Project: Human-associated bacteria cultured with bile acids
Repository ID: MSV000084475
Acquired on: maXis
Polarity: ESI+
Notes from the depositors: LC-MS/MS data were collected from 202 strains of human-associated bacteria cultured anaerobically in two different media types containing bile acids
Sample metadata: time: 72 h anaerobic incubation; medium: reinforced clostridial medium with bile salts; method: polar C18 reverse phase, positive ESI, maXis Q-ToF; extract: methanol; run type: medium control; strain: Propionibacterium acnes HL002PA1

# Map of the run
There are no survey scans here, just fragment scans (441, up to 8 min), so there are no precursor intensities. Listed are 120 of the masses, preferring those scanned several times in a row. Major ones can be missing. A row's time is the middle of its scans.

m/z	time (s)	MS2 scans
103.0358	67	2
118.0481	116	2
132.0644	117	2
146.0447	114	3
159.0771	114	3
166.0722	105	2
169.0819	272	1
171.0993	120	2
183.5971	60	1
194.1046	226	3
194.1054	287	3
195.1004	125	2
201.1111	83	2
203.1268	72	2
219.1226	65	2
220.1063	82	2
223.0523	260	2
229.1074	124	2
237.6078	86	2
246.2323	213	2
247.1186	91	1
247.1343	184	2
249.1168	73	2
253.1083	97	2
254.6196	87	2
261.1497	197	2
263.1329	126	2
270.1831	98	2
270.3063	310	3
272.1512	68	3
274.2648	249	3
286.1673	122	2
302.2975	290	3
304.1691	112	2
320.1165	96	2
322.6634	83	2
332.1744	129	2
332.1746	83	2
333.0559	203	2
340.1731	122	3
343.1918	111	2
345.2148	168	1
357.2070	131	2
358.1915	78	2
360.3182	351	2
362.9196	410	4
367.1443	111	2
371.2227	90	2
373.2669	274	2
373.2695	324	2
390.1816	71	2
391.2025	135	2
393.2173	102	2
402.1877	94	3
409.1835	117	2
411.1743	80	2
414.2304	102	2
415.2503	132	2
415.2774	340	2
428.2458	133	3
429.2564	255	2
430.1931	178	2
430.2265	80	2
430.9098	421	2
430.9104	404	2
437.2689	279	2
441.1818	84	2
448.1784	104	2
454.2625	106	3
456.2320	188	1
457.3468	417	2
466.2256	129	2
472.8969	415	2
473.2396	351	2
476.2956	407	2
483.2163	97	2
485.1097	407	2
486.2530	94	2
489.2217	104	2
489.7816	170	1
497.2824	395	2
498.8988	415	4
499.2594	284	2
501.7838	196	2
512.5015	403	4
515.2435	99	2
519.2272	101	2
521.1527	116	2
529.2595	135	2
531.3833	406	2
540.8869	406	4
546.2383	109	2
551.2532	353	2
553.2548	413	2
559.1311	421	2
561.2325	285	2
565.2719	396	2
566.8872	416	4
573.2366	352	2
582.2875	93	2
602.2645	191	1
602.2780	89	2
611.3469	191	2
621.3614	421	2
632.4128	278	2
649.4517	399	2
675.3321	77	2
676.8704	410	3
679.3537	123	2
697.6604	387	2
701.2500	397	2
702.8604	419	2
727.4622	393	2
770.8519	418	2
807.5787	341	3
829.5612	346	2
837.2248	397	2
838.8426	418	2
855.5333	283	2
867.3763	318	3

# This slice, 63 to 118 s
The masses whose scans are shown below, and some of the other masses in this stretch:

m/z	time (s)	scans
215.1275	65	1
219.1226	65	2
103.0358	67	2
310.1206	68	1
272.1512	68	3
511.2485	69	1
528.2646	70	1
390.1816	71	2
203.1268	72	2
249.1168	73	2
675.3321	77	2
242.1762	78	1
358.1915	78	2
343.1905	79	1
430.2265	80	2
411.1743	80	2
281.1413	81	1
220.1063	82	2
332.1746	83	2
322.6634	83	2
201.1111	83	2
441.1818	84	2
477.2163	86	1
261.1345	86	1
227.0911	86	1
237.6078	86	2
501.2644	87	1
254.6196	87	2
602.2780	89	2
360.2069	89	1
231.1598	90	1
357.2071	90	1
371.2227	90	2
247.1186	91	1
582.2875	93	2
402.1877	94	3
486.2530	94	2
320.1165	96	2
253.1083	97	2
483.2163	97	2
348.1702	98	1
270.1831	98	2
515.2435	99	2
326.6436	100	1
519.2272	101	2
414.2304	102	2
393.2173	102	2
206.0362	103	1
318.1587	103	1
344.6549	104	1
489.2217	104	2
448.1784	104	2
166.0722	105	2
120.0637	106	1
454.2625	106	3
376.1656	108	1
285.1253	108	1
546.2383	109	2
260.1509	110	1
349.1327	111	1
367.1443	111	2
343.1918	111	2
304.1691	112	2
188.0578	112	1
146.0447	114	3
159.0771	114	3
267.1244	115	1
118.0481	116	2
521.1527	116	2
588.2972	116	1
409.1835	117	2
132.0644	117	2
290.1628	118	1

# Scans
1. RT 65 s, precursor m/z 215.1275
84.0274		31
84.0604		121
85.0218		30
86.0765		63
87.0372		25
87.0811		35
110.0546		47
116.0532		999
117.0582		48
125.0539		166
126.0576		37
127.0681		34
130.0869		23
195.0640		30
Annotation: Best ion formula, uncertain: C11H19O4+. The call may need more than this one scan. Some main peaks are unassigned, so the spectrum may be mixed.

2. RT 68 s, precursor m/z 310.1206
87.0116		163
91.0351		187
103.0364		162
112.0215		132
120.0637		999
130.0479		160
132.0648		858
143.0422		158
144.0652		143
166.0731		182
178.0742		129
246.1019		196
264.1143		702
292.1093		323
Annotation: Losses from the precursor: H2O to 292.1093, CH2O2 to 264.1143. Low-mass fragments fit 144.0652 C6H10NO3+, 132.0648 C5H10NO3+.

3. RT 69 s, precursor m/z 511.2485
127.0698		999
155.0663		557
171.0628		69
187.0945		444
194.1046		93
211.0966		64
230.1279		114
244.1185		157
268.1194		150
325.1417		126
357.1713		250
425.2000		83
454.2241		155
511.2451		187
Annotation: Best ion formula, uncertain: C22H35N6O8+. This scan alone may not settle the call. (p = 0.60).
Assigned peaks: 155.0663 C3H11N2O5+; 230.1279 C13H16N3O+; 511.2451 C22H35N6O8+ (precursor)
Possible structures for C22H34N6O8 [M+H]+ (probability): CC(NC(=O)C1CCCN1C(=O)CNC(=O)C1CC(O)CN1C(=O)C1CCCN1C(=O)CN)C(=O)O 0.36; not listed 0.64

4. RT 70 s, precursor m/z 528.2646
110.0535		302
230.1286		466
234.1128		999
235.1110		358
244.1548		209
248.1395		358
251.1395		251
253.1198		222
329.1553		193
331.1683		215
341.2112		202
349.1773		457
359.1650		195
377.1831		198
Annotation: C23H38N5O9+; most likely C23H37N5O9 as [M+H]+. No structure assigned. This scan alone may not settle the call. (p = 0.71).
Assigned peaks: 230.1286 C13H16N3O+; 234.1128 C13H16NO3+; 235.1110 C17H15O+; 248.1395 C13H18N3O2+; 251.1395 C13H19N2O3+; 253.1198 C15H15N3O+•; 329.1553 C11H25N2O9+; 349.1773 C18H25N2O5+; 377.1831 C18H25N4O5+
Possible structures for C23H37N5O9 [M+H]+ (probability): CC(C)CC(NCC(=O)C(O)C(O)C(O)CO)C(=O)NC(Cc1cnc[nH]1)C(=O)N1CCCC1C(=O)O (in silico) 0.11; not listed 0.89

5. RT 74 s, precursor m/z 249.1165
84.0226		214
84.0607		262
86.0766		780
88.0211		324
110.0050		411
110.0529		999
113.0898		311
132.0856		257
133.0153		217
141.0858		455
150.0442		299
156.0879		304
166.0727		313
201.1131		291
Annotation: Losses from the precursor: CH4S to 201.1131.

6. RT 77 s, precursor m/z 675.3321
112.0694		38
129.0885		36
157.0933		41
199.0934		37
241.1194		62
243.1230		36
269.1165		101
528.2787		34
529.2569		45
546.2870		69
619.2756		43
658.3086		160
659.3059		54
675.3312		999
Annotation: C27H47N8O12+; most likely C27H46N8O12 as [M+H]+. No structure assigned. This scan alone may not settle the call. (p = 0.80).
Assigned peaks: 269.1165 C17H17O3+; 529.2569 C17H37N8O11+; 546.2870 C22H40N7O9+; 675.3312 C27H47N8O12+ (precursor)
Possible structures for C27H46N8O12 [M+H]+ (probability): CC(C)CC(NC(=O)C(CCC(=O)O)NC(=O)C(N)CCCN=C(N)N)C(=O)NC(CCC(=O)O)C(=O)NC(CCC(=O)O)C(=O)O 0.12; CCC(C)C(NC(=O)C(CCC(=O)O)NC(=O)C(N)CCCNC(=N)N)C(=O)NC(CCC(=O)O)C(=O)NC(CCC(=O)O)C(=O)O (in silico) 0.03; not listed 0.85

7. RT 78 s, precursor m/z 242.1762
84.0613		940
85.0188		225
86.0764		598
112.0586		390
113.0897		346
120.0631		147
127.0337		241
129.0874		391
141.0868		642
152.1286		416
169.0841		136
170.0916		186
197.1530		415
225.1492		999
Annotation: Best ion formula, uncertain: C13H24NO3+. Some main peaks are unassigned, so the spectrum may be mixed.

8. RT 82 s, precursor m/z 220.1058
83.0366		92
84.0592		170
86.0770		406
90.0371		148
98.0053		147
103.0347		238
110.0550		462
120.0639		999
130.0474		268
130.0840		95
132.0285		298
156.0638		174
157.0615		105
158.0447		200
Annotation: No confident match or formula.

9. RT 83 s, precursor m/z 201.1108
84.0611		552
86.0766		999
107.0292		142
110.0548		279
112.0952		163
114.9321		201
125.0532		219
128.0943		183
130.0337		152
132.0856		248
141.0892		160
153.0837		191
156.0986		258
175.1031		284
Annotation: Losses from the precursor: C2H4O2 to 141.0892.

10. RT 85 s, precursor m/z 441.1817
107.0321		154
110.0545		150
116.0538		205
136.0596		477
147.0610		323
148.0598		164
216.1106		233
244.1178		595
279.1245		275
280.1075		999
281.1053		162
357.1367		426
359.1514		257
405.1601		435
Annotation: Losses from the precursor: 2 H2O to 405.1601.

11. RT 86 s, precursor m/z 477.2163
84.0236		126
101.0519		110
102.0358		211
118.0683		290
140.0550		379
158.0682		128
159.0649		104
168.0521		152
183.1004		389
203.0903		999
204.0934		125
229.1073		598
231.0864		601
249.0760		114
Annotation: Best ion formula, uncertain: C19H33N4O10+. This scan alone may not settle the call. (p = 0.54).
Assigned peaks: 140.0550 C3H10NO5+; 159.0649 C7H11O4+; 168.0521 C7H8N2O3+•; 183.1004 C8H13N3O2+•

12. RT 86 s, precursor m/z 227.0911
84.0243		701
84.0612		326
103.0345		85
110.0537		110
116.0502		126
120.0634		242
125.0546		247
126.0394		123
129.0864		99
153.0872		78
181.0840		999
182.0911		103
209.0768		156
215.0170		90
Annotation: Best ion formula, uncertain: C11H15O5+. The call may need more than this one scan. Some main peaks are unassigned, so the spectrum may be mixed.

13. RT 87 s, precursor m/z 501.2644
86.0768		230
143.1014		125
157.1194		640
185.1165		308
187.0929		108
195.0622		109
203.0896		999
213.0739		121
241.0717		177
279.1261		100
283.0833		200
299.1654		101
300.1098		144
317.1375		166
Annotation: C21H37N6O8+; most likely C21H36N6O8 as [M+H]+. No structure assigned. This scan alone may not settle the call. (p = 0.72).
Assigned peaks: 185.1165 C10H17O3+; 213.0739 C6H9N6O3+; 279.1261 C18H17NO2+•

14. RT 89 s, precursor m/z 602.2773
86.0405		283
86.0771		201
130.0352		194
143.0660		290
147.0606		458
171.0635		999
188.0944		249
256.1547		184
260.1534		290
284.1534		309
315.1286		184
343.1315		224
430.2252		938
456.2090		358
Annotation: C24H40N7O11+; most likely C24H39N7O11 as [M+H]+. No structure assigned. This scan alone may not settle the call. (p = 0.83).
Assigned peaks: 188.0944 C11H12N2O+•; 260.1534 C15H20N2O2+•; 284.1534 C17H20N2O2+•; 430.2252 C13H32N7O9+; 456.2090 C19H30N5O8+

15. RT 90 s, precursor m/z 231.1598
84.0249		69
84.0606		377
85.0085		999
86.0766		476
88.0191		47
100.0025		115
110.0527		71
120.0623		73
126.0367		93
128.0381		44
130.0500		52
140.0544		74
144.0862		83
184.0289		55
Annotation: No confident match or formula.

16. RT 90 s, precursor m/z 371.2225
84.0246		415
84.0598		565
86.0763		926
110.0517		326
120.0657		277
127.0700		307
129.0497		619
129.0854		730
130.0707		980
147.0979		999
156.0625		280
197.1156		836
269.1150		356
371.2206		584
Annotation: Low-mass fragments fit 120.0657 C4H10NO3+.

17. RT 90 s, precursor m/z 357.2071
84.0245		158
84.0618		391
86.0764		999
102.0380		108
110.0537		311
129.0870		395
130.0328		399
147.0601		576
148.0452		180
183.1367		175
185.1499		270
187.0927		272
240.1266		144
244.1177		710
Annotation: Unassigned.

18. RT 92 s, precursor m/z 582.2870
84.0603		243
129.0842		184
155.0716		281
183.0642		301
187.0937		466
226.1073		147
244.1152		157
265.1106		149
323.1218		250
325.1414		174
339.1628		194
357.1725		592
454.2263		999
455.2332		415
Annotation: Best ion formula, uncertain: C25H40N7O9+. This scan alone may not settle the call. (p = 0.73).
Assigned peaks: 183.0642 C9H11O4+; 265.1106 C17H15NO2+•; 454.2263 C15H32N7O9+
Possible structures for C25H39N7O9 [M+H]+ (probability): CC(N)C(=O)NCC(=O)N1CCCC1C(=O)N1CC(O)CC1C(=O)NCC(=O)N1CCCC1C(=O)NC(C)C(=O)O (in silico) 0.10; not listed 0.90

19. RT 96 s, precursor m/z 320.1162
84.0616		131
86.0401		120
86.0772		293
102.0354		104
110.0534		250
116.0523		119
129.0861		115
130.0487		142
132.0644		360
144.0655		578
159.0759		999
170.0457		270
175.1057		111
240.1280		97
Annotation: Low-mass fragments fit 144.0655 C6H10NO3+.

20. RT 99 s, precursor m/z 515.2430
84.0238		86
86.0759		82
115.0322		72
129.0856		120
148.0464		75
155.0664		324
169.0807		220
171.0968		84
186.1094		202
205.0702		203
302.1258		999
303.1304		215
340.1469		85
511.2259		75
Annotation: Best ion formula, uncertain: C21H35N6O9+. This scan alone may not settle the call. (p = 0.69).
Assigned peaks: 155.0664 C3H11N2O5+; 205.0702 C8H13O6+; 302.1258 C16H18N2O4+•; 340.1469 C10H22N5O8+

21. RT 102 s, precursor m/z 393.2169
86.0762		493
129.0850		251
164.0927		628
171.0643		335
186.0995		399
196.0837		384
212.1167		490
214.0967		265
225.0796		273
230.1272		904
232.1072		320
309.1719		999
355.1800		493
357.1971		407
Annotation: Losses from the precursor: 2 H2O to 357.1971.

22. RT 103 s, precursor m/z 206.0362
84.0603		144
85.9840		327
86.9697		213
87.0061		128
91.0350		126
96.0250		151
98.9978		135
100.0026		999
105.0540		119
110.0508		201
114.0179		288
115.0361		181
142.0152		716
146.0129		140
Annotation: Unassigned.

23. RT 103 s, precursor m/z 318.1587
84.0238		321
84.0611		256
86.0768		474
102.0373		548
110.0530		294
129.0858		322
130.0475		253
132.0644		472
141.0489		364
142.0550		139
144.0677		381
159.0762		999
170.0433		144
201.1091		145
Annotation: Low-mass fragments fit 159.0762 C6H11N2O3+.

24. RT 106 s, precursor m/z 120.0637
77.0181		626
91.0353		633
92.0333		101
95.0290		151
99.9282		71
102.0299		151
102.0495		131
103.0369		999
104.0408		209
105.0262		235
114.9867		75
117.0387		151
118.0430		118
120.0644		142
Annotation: Losses from the precursor: NH3 to 103.0369, C2H4 to 92.0333.

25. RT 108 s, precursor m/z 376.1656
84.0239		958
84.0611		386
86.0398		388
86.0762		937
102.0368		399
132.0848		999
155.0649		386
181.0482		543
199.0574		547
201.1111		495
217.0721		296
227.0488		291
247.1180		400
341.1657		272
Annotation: Best ion formula, uncertain: C19H23FN3O4+. This scan alone may not settle the call.

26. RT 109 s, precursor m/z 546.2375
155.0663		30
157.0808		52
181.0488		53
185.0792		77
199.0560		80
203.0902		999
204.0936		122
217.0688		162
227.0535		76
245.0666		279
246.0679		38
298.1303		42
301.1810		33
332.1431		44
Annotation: Best ion formula, uncertain: C22H36N5O11+. This scan alone may not settle the call. (p = 0.60).
Assigned peaks: 181.0488 C9H9O4+; 199.0560 C4H11N2O7+; 217.0688 C7H11N3O5+•; 298.1303 C15H16N5O2+

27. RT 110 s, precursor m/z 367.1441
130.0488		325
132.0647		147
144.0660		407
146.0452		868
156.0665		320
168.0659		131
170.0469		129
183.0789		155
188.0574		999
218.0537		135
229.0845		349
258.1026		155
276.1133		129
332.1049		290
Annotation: Candidate ion formulas, none certain: C16H23N4O4S+ 0.10. Low-mass fragments fit 168.0659 C8H10NO3+, 156.0665 C7H10NO3+, 144.0660 C6H10NO3+, 132.0647 C5H10NO3+.

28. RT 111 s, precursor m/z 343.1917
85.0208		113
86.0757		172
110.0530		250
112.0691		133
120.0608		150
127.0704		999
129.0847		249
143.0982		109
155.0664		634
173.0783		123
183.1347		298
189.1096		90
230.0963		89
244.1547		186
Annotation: Unassigned.

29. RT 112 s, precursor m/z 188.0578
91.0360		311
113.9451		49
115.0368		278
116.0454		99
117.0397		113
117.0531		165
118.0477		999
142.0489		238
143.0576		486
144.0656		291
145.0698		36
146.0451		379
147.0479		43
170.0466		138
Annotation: Losses from the precursor: H2O to 170.0466.

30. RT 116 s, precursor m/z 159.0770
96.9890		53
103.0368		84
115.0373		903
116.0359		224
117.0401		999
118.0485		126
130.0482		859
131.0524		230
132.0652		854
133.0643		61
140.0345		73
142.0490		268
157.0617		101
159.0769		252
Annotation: Losses from the precursor: HCN to 132.0652. Low-mass fragments fit 142.0490 C6H8NO3+, 132.0652 C5H10NO3+.

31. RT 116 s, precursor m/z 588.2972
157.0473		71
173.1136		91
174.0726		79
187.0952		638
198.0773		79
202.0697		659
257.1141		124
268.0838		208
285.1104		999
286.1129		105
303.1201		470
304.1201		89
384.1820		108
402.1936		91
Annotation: Best ion formula, uncertain: C24H42N7O10+. This scan alone may not settle the call. (p = 0.65).
Assigned peaks: 198.0773 C10H8N5+; 268.0838 C13H10N5O2+; 402.1936 C11H28N7O9+

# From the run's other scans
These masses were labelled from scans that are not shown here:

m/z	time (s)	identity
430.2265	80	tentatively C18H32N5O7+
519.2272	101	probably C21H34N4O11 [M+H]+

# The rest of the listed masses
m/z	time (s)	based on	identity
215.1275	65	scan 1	tentatively C11H19O4+ (the spectrum may be mixed)
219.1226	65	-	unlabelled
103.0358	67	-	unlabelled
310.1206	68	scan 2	unlabelled
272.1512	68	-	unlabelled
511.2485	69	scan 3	tentatively C22H35N6O8+
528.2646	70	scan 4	probably C23H37N5O9 [M+H]+
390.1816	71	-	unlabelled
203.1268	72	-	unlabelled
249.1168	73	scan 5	unlabelled
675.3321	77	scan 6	probably C27H46N8O12 [M+H]+
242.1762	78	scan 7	tentatively C13H24NO3+ (the spectrum may be mixed)
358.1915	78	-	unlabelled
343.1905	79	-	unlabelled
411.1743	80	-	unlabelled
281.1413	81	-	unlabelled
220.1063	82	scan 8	unlabelled
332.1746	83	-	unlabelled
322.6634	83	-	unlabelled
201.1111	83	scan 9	unlabelled
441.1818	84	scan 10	unlabelled
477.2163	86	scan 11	tentatively C19H33N4O10+
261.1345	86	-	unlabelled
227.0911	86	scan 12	tentatively C11H15O5+ (the spectrum may be mixed)
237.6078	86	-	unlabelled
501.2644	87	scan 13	probably C21H36N6O8 [M+H]+
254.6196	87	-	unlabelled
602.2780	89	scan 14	probably C24H39N7O11 [M+H]+
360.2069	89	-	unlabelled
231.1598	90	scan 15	unlabelled
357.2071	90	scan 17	unlabelled
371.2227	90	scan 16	unlabelled
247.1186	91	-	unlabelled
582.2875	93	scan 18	tentatively C25H40N7O9+
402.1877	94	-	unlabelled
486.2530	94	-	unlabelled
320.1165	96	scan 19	unlabelled
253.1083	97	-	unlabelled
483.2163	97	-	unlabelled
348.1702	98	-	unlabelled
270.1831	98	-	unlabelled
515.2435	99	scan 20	tentatively C21H35N6O9+
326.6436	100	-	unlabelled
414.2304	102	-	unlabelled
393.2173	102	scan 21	unlabelled
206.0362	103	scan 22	unlabelled
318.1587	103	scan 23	unlabelled
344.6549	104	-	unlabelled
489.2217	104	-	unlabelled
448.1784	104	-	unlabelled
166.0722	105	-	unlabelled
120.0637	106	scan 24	unlabelled
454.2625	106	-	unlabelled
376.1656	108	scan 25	tentatively C19H23FN3O4+
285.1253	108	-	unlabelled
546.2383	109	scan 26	tentatively C22H36N5O11+
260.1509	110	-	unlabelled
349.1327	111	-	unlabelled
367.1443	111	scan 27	unlabelled
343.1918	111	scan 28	unlabelled
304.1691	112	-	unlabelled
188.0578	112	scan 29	unlabelled
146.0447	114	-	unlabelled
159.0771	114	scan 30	unlabelled
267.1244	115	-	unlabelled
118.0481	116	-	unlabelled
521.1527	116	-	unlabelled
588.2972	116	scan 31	tentatively C24H42N7O10+
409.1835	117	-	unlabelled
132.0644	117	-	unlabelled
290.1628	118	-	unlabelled